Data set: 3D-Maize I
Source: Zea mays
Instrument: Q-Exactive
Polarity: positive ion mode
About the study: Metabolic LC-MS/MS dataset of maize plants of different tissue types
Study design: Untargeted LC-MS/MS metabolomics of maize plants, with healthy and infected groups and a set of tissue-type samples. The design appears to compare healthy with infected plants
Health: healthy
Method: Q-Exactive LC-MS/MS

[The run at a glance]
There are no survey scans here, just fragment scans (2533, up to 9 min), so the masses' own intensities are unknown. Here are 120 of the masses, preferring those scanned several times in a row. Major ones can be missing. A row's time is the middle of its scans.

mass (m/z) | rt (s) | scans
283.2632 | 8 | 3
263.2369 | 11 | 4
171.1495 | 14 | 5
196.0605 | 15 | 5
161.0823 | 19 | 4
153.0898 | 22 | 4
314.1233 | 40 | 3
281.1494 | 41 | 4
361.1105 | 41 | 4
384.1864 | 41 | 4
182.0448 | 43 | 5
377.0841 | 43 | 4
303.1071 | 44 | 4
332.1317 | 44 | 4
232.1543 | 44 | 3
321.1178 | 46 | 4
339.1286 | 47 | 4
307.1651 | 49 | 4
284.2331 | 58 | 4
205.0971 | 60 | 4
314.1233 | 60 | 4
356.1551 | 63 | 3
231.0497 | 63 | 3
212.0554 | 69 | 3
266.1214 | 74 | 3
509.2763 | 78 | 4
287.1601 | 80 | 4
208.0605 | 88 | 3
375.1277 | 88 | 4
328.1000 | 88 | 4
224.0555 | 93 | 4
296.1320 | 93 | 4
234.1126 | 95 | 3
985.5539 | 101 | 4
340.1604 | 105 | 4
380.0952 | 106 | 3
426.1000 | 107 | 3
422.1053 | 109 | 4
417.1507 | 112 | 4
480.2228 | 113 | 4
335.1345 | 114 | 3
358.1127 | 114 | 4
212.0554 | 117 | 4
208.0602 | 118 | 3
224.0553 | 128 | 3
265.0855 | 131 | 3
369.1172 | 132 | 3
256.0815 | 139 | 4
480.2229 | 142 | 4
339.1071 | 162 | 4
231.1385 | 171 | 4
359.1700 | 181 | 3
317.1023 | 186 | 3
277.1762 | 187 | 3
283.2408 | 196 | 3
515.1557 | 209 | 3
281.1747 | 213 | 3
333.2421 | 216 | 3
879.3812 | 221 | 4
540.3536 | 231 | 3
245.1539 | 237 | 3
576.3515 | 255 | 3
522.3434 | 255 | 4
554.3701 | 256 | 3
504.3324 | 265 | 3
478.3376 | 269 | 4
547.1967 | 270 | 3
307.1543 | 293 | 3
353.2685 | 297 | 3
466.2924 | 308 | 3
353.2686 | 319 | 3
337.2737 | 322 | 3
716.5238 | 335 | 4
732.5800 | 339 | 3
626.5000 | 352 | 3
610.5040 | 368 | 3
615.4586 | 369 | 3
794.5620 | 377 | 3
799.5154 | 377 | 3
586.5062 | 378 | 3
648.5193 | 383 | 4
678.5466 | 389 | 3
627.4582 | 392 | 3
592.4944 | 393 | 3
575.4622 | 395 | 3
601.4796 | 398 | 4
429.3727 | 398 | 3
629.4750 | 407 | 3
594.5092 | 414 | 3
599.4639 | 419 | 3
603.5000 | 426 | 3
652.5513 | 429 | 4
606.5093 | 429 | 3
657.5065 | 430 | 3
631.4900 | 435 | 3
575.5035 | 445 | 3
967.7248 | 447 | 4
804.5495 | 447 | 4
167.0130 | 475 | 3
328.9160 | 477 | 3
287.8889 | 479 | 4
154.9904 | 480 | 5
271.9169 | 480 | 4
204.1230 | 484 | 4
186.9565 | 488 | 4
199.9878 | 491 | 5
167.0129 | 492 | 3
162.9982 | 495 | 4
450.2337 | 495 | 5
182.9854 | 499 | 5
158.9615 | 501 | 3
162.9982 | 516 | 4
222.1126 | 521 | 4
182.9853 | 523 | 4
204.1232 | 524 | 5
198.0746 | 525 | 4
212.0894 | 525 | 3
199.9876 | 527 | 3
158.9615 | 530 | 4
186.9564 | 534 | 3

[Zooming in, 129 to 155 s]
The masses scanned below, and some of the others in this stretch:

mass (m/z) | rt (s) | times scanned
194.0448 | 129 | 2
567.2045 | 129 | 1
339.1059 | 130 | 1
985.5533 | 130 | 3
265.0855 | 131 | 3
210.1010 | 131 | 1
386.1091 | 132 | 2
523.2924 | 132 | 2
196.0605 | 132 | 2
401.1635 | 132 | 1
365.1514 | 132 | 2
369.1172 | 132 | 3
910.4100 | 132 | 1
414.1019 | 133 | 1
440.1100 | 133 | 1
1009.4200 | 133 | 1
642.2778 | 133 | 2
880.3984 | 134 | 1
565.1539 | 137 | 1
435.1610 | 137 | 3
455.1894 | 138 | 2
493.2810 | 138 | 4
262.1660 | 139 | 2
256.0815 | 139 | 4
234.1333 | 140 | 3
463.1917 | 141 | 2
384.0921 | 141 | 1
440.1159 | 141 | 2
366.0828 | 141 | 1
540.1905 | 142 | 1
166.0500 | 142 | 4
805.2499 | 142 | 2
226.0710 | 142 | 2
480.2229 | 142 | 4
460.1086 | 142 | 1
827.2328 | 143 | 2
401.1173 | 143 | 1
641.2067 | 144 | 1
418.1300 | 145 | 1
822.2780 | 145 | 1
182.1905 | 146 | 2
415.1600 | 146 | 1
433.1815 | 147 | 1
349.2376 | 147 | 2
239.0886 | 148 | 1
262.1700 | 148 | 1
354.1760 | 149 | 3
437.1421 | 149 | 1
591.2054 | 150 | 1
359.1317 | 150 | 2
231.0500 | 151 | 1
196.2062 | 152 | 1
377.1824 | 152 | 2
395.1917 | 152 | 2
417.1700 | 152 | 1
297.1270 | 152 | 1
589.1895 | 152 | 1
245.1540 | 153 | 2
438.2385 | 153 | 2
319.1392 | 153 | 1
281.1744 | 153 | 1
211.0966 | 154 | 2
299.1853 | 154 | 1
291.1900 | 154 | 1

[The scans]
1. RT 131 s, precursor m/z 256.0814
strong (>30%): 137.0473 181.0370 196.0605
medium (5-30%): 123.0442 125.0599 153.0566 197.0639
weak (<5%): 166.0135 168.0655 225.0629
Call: Assigned ions: 196.0605 C9H10NO4+, 125.0599 C7H9O2+, 123.0442 C7H7O2+. C11H14NO6+; most likely C11H13NO6 as [M+H]+. No structure assigned. Confidence 0.98.

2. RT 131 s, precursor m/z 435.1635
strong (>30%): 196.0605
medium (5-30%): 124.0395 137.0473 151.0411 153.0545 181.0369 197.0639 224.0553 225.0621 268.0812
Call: Fragments: 224.0553 C10H10NO5+, 196.0605 C9H10NO4+. C17H27N2O11+; most likely C17H23NO11 as [M+NH4]+. No structure assigned. Confidence 0.93.
Structure candidates for C17H23NO11 [M+NH4]+, most likely first:
0.48 HDM2BOA-glucoside, COc1ccc2c(c1OC)OC(OC1OC(CO)C(O)C(O)C1O)C(=O)N2OC
0.52 something else

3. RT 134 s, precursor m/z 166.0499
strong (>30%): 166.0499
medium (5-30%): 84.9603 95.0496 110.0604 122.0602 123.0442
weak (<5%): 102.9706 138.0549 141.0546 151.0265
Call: Assigned product ions: 123.0442 C7H7O2+, 95.0496 C6H7O+. Ion formula C8H8NO3+; adduct and structure open. Confidence 1.00. Class: Benzoxazoles. May be an in-source fragment.

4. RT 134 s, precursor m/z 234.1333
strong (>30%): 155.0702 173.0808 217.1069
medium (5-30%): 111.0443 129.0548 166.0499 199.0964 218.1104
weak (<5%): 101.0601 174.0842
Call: Fragments: 217.1069 C10H17O5+, 173.0808 C8H13O4+, 155.0702 C8H11O3+, 111.0443 C6H7O2+. Ion formula C10H20NO5+; adduct and structure open. Confidence 1.00.

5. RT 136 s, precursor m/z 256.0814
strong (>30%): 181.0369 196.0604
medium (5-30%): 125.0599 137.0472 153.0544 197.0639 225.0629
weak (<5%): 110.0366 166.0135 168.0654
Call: Peaks explained: 196.0604 C9H10NO4+, 168.0654 C8H10NO3+, 166.0135 C7H4NO4+, 153.0544 C8H9O3+, 125.0599 C7H9O2+. C11H14NO6+; most likely C11H13NO6 as [M+H]+. No structure assigned. Confidence 0.98.

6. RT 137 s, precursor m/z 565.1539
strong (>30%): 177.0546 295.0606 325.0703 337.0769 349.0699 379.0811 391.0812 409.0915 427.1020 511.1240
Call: Neutral losses: 3 H2O to 511.1240. Ion formula C26H29O14+; adduct and structure open. Confidence 1.00. Class: Flavonoids.

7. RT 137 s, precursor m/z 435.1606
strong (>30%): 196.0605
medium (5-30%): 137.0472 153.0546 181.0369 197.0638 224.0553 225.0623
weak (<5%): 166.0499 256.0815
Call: C17H27N2O11+; most likely C17H23NO11 as [M+NH4]+. No structure assigned. Confidence 0.95.
Structure candidates for C17H23NO11 [M+NH4]+, most likely first:
0.48 HDM2BOA-glucoside, COc1ccc2c(c1OC)OC(OC1OC(CO)C(O)C(O)C1O)C(=O)N2OC
0.52 something else

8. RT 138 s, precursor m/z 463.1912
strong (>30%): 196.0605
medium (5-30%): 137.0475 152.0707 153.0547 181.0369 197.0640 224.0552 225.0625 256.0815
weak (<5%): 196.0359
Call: Peaks explained: 196.0605 C9H10NO4+, 152.0707 C8H10NO2+. C19H31N2O11+; most likely C19H27NO11 as [M+NH4]+. No structure assigned. Confidence 0.74.

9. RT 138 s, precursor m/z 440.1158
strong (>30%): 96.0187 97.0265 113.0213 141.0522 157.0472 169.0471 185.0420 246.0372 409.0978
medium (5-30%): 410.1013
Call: Comes out with scan 2, and together they fit one molecule, C17H23NO11, as [M+NH4]+ there and [M+Na]+ here. The ion is then C17H23NNaO11+.
Structure candidates for C17H23NO11 [M+Na]+, most likely first:
0.44 HDM2BOA-glucoside, COc1ccc2c(c1OC)OC(OC1OC(CO)C(O)C(O)C1O)C(=O)N2OC
0.56 something else

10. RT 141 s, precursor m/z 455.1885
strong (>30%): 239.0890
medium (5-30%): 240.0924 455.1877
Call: Reads as metal adduct ion. Confidence 0.53.

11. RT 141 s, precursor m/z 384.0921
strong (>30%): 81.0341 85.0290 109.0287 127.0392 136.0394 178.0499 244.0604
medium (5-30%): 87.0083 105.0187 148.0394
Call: Assigned ions: 244.0604 C13H10NO4+, 178.0499 C9H8NO3+, 136.0394 C7H6NO2+, 127.0392 C6H7O3+, 109.0287 C6H5O2+, 85.0290 C4H5O2+. Ion formula C16H18NO10+; adduct and structure open. Confidence 0.94.

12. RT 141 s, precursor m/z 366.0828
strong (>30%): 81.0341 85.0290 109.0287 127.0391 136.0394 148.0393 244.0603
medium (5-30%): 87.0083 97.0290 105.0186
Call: Tentative composition C16H16NO9+. This ion alone may not settle the call. Confidence 0.79.

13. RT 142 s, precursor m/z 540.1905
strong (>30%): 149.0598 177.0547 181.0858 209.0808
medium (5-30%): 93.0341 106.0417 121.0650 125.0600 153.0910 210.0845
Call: Low-mass fragments fit 125.0600 C7H9O2+, 93.0341 C6H5O+. No formula scored well. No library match.

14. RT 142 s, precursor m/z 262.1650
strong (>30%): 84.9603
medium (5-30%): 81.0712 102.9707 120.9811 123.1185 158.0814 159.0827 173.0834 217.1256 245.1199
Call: Tentative composition C12H24NO5+. The call may need more than this one scan. Much of the strong signal is not assigned to this ion.

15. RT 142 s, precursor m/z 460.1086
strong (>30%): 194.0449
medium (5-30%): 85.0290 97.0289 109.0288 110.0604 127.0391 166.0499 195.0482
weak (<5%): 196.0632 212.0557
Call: Peaks explained: 194.0449 C9H8NO4+, 166.0499 C8H8NO3+, 127.0391 C6H7O3+. Ion formula C18H22NO13+; adduct and structure open. Confidence 1.00.

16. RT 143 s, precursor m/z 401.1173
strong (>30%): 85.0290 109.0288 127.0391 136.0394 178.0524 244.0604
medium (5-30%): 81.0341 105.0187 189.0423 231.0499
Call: Assigned ions: 244.0604 C13H10NO4+, 231.0499 C9H11O7+, 136.0394 C7H6NO2+, 127.0391 C6H7O3+, 109.0288 C6H5O2+, 85.0290 C4H5O2+. C16H21N2O10+; most likely C16H17NO10 as [M+NH4]+. No structure assigned. Confidence 0.93.

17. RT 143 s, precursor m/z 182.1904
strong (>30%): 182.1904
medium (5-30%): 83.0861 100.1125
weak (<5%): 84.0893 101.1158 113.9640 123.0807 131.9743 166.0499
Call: Assigned product ions: 100.1125 C6H14N+, 83.0861 C6H11+. Ion formula C12H24N+; adduct and structure open. Confidence 1.00. Class: Organonitrogen compounds.

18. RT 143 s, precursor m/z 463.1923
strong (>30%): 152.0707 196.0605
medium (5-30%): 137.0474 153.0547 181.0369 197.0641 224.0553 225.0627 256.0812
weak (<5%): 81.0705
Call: Peaks explained: 256.0812 C11H14NO6+, 224.0553 C10H10NO5+, 196.0605 C9H10NO4+, 153.0547 C8H9O3+, 152.0707 C8H10NO2+, 81.0705 C6H9+. C19H31N2O11+; most likely C19H27NO11 as [M+NH4]+. No structure assigned. Confidence 0.72.

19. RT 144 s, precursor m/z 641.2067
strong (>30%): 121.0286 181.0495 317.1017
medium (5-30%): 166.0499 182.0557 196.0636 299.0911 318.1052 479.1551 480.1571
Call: Assigned ions: 479.1551 C23H27O11+, 317.1017 C17H17O6+, 299.0911 C17H15O5+, 181.0495 C9H9O4+, 121.0286 C7H5O2+. C29H37O16+; most likely C29H36O16 as [M+H]+. No structure assigned. Confidence 0.99. Class: Flavonoids.

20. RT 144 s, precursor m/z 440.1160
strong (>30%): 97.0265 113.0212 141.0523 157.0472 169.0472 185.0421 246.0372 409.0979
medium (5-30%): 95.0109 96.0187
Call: This mass peaks at the same time as that of scan 2, and the two masses fit one molecule, C17H23NO11, as [M+NH4]+ there and [M+Na]+ here. So this ion is probably C17H23NNaO11+.
Structure candidates for C17H23NO11 [M+Na]+, most likely first:
0.44 HDM2BOA-glucoside, COc1ccc2c(c1OC)OC(OC1OC(CO)C(O)C(O)C1O)C(=O)N2OC
0.56 something else

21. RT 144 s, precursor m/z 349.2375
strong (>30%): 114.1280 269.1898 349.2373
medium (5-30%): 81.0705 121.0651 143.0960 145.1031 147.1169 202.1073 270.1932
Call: Assigned ions: 269.1898 C19H25O+, 147.1169 C11H15+, 121.0651 C8H9O+, 81.0705 C6H9+. C21H33O4+; most likely C21H32O4 as [M+H]+. No structure assigned. Confidence 0.95. Class: Steroids and steroid derivatives.
Structure candidates for C21H32O4 [M+H]+, most likely first:
0.16 CC(O)C1(O)CCC2C3CCC4=CC(=O)CCC4(C)C3C(O)CC21C
0.84 something else

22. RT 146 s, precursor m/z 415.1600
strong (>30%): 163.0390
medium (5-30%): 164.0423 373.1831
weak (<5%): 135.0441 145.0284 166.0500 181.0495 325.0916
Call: Assigned product ions: 163.0390 C9H7O3+, 145.0284 C9H5O2+. C19H27O10+; most likely C19H26O10 as [M+H]+. No structure assigned. Confidence 0.99. Class: Fatty Acyls.

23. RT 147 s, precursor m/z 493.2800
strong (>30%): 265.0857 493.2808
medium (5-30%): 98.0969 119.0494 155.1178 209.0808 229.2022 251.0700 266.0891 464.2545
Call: Peaks explained: 265.0857 C17H13O3+, 155.1178 C8H15N2O+. C28H37N4O4+; most likely C28H36N4O4 as [M+H]+. No structure assigned. Confidence 0.92.
Structure candidates for C28H36N4O4 [M+H]+, most likely first:
0.27 O=C1C2c3cc(ccc3OC2c2ccc(O)cc2)C2CC(O)=NCCCN1CCCCNCCCN2
0.15 O=C1CC2NCCCNCCCCN(CCCN1)C(=O)C=Cc1ccc(O)c(c1)Oc1ccc2cc1
0.14 O=C1CC2NCCCNCCCCN(CCCN1)C(=O)C1c3c(cccc32)OC1c1ccc(O)cc1
0.44 something else

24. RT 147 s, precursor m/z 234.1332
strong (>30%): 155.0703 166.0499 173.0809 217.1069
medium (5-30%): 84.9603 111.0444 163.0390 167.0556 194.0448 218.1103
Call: Neutral losses: NH3 to 217.1069. Fragment formulas: 217.1069 C10H17O5+, 173.0809 C8H13O4+. Ion formula C10H20NO5+; adduct and structure open. Confidence 1.00.

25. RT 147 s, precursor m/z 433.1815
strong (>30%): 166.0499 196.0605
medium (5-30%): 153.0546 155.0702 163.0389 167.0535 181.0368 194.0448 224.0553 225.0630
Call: Assigned ions: 224.0553 C10H10NO5+, 196.0605 C9H10NO4+, 166.0499 C8H8NO3+, 163.0389 C9H7O3+. C18H29N2O10+; most likely C18H25NO10 as [M+NH4]+. No structure assigned. Confidence 0.80.

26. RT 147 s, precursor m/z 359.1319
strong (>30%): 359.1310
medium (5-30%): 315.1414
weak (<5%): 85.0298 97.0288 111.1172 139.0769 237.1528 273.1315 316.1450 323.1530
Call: Neutral losses: C3H2O3 to 273.1315. Fragment formulas: 315.1414 C13H24NaO7+, 273.1315 C11H22NaO6+, 111.1172 C8H15+. Tentative composition C14H24NaO9+. Confidence 0.55.

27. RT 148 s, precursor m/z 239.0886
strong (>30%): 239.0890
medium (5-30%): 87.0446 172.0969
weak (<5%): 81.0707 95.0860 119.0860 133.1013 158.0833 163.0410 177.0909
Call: Tentative composition C10H16NaO5+. This ion alone may not settle the call.

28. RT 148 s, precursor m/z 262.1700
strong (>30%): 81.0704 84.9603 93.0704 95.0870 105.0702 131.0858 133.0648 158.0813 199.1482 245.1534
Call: Low-mass fragments fit 81.0704 C6H9+. No formula scored well. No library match.

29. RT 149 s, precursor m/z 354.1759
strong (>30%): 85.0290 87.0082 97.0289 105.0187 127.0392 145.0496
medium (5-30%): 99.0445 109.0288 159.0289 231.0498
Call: Peaks explained: 127.0392 C6H7O3+, 105.0187 C3H5O4+, 85.0290 C4H5O2+. C14H28NO9+; most likely C14H24O9 as [M+NH4]+. No structure assigned. Confidence 1.00. Class: Fatty Acyls.
Structure candidates for C14H24O9 [M+NH4]+, most likely first:
0.07 CC(C)CCOC1OC(COC(=O)CC(=O)O)C(O)C(O)C1O (in silico)
0.05 CCCCCOC1OC(COC(=O)CC(=O)O)C(O)C(O)C1O (in silico)
0.88 something else

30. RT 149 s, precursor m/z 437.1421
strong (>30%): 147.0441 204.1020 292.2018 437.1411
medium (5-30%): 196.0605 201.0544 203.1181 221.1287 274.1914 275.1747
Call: Elutes with scan 22, and together they fit one molecule, C19H26O10, as [M+H]+ there and [M+Na]+ here. That would make the ion C19H26NaO10+.

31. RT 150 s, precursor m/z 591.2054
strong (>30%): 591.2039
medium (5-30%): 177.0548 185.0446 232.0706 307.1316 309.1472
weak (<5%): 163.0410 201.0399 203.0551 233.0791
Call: Fragments: 309.1472 C18H22NaO3+, 185.0446 C8H9O5+, 177.0548 C10H9O3+. C27H36NaO13+; most likely C27H36O13 as [M+Na]+. No structure assigned. Confidence 0.76.
Structure candidates for C27H36O13 [M+Na]+, most likely first:
0.19 Citrusin B, COc1cc(C(O)C(CO)Oc2c(OC)cc(C=CCO)cc2OC)ccc1OC1OC(CO)C(O)C(O)C1O
0.05 COc1cc(C(O)C(COC2OC(CO)C(O)C(O)C2O)Oc2c(OC)cc(CC=CO)cc2OC)ccc1O
0.05 COc1cc(C(O)C(COC2OC(CO)C(O)C(O)C2O)Oc2c(OC)cc(C=CCO)cc2OC)ccc1O
0.71 something else

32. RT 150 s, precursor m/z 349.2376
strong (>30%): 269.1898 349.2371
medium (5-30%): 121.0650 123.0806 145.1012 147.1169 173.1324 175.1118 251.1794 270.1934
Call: Assigned product ions: 269.1898 C19H25O+, 251.1794 C19H23+, 147.1169 C11H15+, 145.1012 C11H13+, 123.0806 C8H11O+, 121.0650 C8H9O+. Tentatively CC(O)C1(O)CCC2C3CCC4=CC(=O)CCC4(C)C3C(O)CC21C or a related isomer (C21H32O4, [M+H]+). Confidence 0.50. Class: Steroids and steroid derivatives.
Structure candidates for C21H32O4 [M+H]+, most likely first:
0.16 CC(O)C1(O)CCC2C3CCC4=CC(=O)CCC4(C)C3C(O)CC21C
0.84 something else

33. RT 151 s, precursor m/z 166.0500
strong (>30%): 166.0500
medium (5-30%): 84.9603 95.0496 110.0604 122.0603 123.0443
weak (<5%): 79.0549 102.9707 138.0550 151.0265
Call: Neutral losses: CO to 138.0550, HNCO to 123.0443, CO2 to 122.0603. Ion formula C8H8NO3+; adduct and structure open. A better scan would help confirm this. Confidence 0.94.

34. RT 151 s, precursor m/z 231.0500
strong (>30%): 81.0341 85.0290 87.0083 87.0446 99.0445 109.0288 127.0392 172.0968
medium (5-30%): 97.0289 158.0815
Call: Peaks explained: 127.0392 C6H7O3+, 87.0446 C4H7O2+, 85.0290 C4H5O2+, 81.0341 C5H5O+. Tentative composition C9H11O7+. Confidence 0.66.

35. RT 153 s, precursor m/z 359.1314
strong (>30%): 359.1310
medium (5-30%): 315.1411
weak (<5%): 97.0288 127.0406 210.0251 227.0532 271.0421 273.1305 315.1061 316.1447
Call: Elutes with scan 29, and together they fit one molecule, C14H24O9, as [M+NH4]+ there and [M+Na]+ here. The ion is then C14H24NaO9+.

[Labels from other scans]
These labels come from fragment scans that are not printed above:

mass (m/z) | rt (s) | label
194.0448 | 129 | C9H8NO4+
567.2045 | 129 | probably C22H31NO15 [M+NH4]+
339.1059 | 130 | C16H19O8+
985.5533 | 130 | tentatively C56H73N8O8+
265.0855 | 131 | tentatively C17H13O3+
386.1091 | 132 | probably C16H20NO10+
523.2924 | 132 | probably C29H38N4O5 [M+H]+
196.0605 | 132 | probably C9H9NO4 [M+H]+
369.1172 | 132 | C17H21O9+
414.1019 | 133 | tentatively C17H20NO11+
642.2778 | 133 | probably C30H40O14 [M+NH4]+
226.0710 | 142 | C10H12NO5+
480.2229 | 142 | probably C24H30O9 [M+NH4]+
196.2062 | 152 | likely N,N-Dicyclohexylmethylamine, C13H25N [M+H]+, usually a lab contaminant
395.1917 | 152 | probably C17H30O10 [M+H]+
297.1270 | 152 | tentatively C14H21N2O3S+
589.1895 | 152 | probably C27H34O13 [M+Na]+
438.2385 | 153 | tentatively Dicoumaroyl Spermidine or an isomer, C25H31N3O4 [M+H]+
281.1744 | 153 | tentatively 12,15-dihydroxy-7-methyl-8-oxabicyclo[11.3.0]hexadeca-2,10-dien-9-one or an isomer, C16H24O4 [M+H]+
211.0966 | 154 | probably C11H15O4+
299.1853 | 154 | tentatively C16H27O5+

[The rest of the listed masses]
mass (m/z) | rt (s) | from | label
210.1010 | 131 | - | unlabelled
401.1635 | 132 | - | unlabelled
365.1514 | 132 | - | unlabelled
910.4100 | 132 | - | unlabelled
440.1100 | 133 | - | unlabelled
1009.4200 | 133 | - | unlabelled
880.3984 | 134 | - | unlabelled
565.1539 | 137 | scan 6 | C26H29O14+
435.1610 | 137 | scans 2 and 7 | probably C17H23NO11 [M+NH4]+
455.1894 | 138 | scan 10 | probably a metal adduct ion
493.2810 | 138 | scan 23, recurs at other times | probably C28H36N4O4 [M+H]+ (perhaps background, or a peak's tail)
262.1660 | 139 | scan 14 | tentatively C12H24NO5+ (the spectrum may be mixed)
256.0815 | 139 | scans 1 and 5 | probably C11H13NO6 [M+H]+
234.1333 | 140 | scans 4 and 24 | C10H20NO5+
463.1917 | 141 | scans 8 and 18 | probably C19H27NO11 [M+NH4]+
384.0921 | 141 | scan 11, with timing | probably [M+H]+ of the molecule that gives 401.1173 (C16H17NO10)
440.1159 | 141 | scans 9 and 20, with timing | probably [M+Na]+ of the molecule that gives 435.1610 (C17H23NO11)
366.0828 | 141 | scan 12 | tentatively C16H16NO9+
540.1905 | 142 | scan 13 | unlabelled
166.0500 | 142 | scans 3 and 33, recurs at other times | C8H8NO3+ (perhaps background, or a peak's tail)
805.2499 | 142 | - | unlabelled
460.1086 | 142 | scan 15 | C18H22NO13+
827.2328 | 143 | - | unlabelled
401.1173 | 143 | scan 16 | probably C16H17NO10 [M+NH4]+
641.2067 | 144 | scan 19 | probably C29H36O16 [M+H]+
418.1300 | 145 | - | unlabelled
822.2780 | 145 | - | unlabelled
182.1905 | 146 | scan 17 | C12H24N+
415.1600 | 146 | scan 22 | probably C19H26O10 [M+H]+
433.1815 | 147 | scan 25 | probably C18H25NO10 [M+NH4]+
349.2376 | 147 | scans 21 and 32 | tentatively CC(O)C1(O)CCC2C3CCC4=CC(=O)CCC4(C)C3C(O)CC21C or an isomer, C21H32O4 [M+H]+
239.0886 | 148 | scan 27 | tentatively C10H16NaO5+
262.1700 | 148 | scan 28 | unlabelled
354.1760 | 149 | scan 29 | probably C14H24O9 [M+NH4]+
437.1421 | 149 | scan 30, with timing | probably [M+Na]+ of the molecule that gives 415.1600 (C19H26O10)
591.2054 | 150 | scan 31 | probably C27H36O13 [M+Na]+
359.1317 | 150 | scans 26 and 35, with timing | probably [M+Na]+ of the molecule that gives 354.1760 (C14H24O9)
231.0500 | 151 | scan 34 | tentatively C9H11O7+
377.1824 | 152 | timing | probably [M+H-H2O]+ of the molecule that gives 395.1917 (C17H30O10)
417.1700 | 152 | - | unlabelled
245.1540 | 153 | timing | probably [M+H-2H2O]+ of the molecule that gives 281.1744 (C16H24O4)
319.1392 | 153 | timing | probably [M+H-H2O]+ of the molecule that gives 354.1760 (C14H24O9)
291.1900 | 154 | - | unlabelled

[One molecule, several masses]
- At 137 s, 2 masses probably come from one molecule, C17H23NO11: 435.1610 [M+NH4]+ and 440.1159 [M+Na]+.
- At 143 s, 2 masses probably come from one molecule, C16H17NO10: 401.1173 [M+NH4]+ and 384.0921 [M+H]+.
- At 146 s, 2 masses probably come from one molecule, C19H26O10: 415.1600 [M+H]+ and 437.1421 [M+Na]+.
- At 149 s, 3 masses probably come from one molecule, C14H24O9: 354.1760 [M+NH4]+, 359.1317 [M+Na]+ and 319.1392 [M+H-H2O]+.
- At 152 s, 2 masses probably come from one molecule, C17H30O10: 395.1917 [M+H]+ and 377.1824 [M+H-H2O]+.
- At 153 s, 2 masses probably come from one molecule, tentatively 12,15-dihydroxy-7-methyl-8-oxabicyclo[11.3.0]hexadeca-2,10-dien-9-one or an isomer (C16H24O4): 281.1744 [M+H]+ and 245.1540 [M+H-2H2O]+.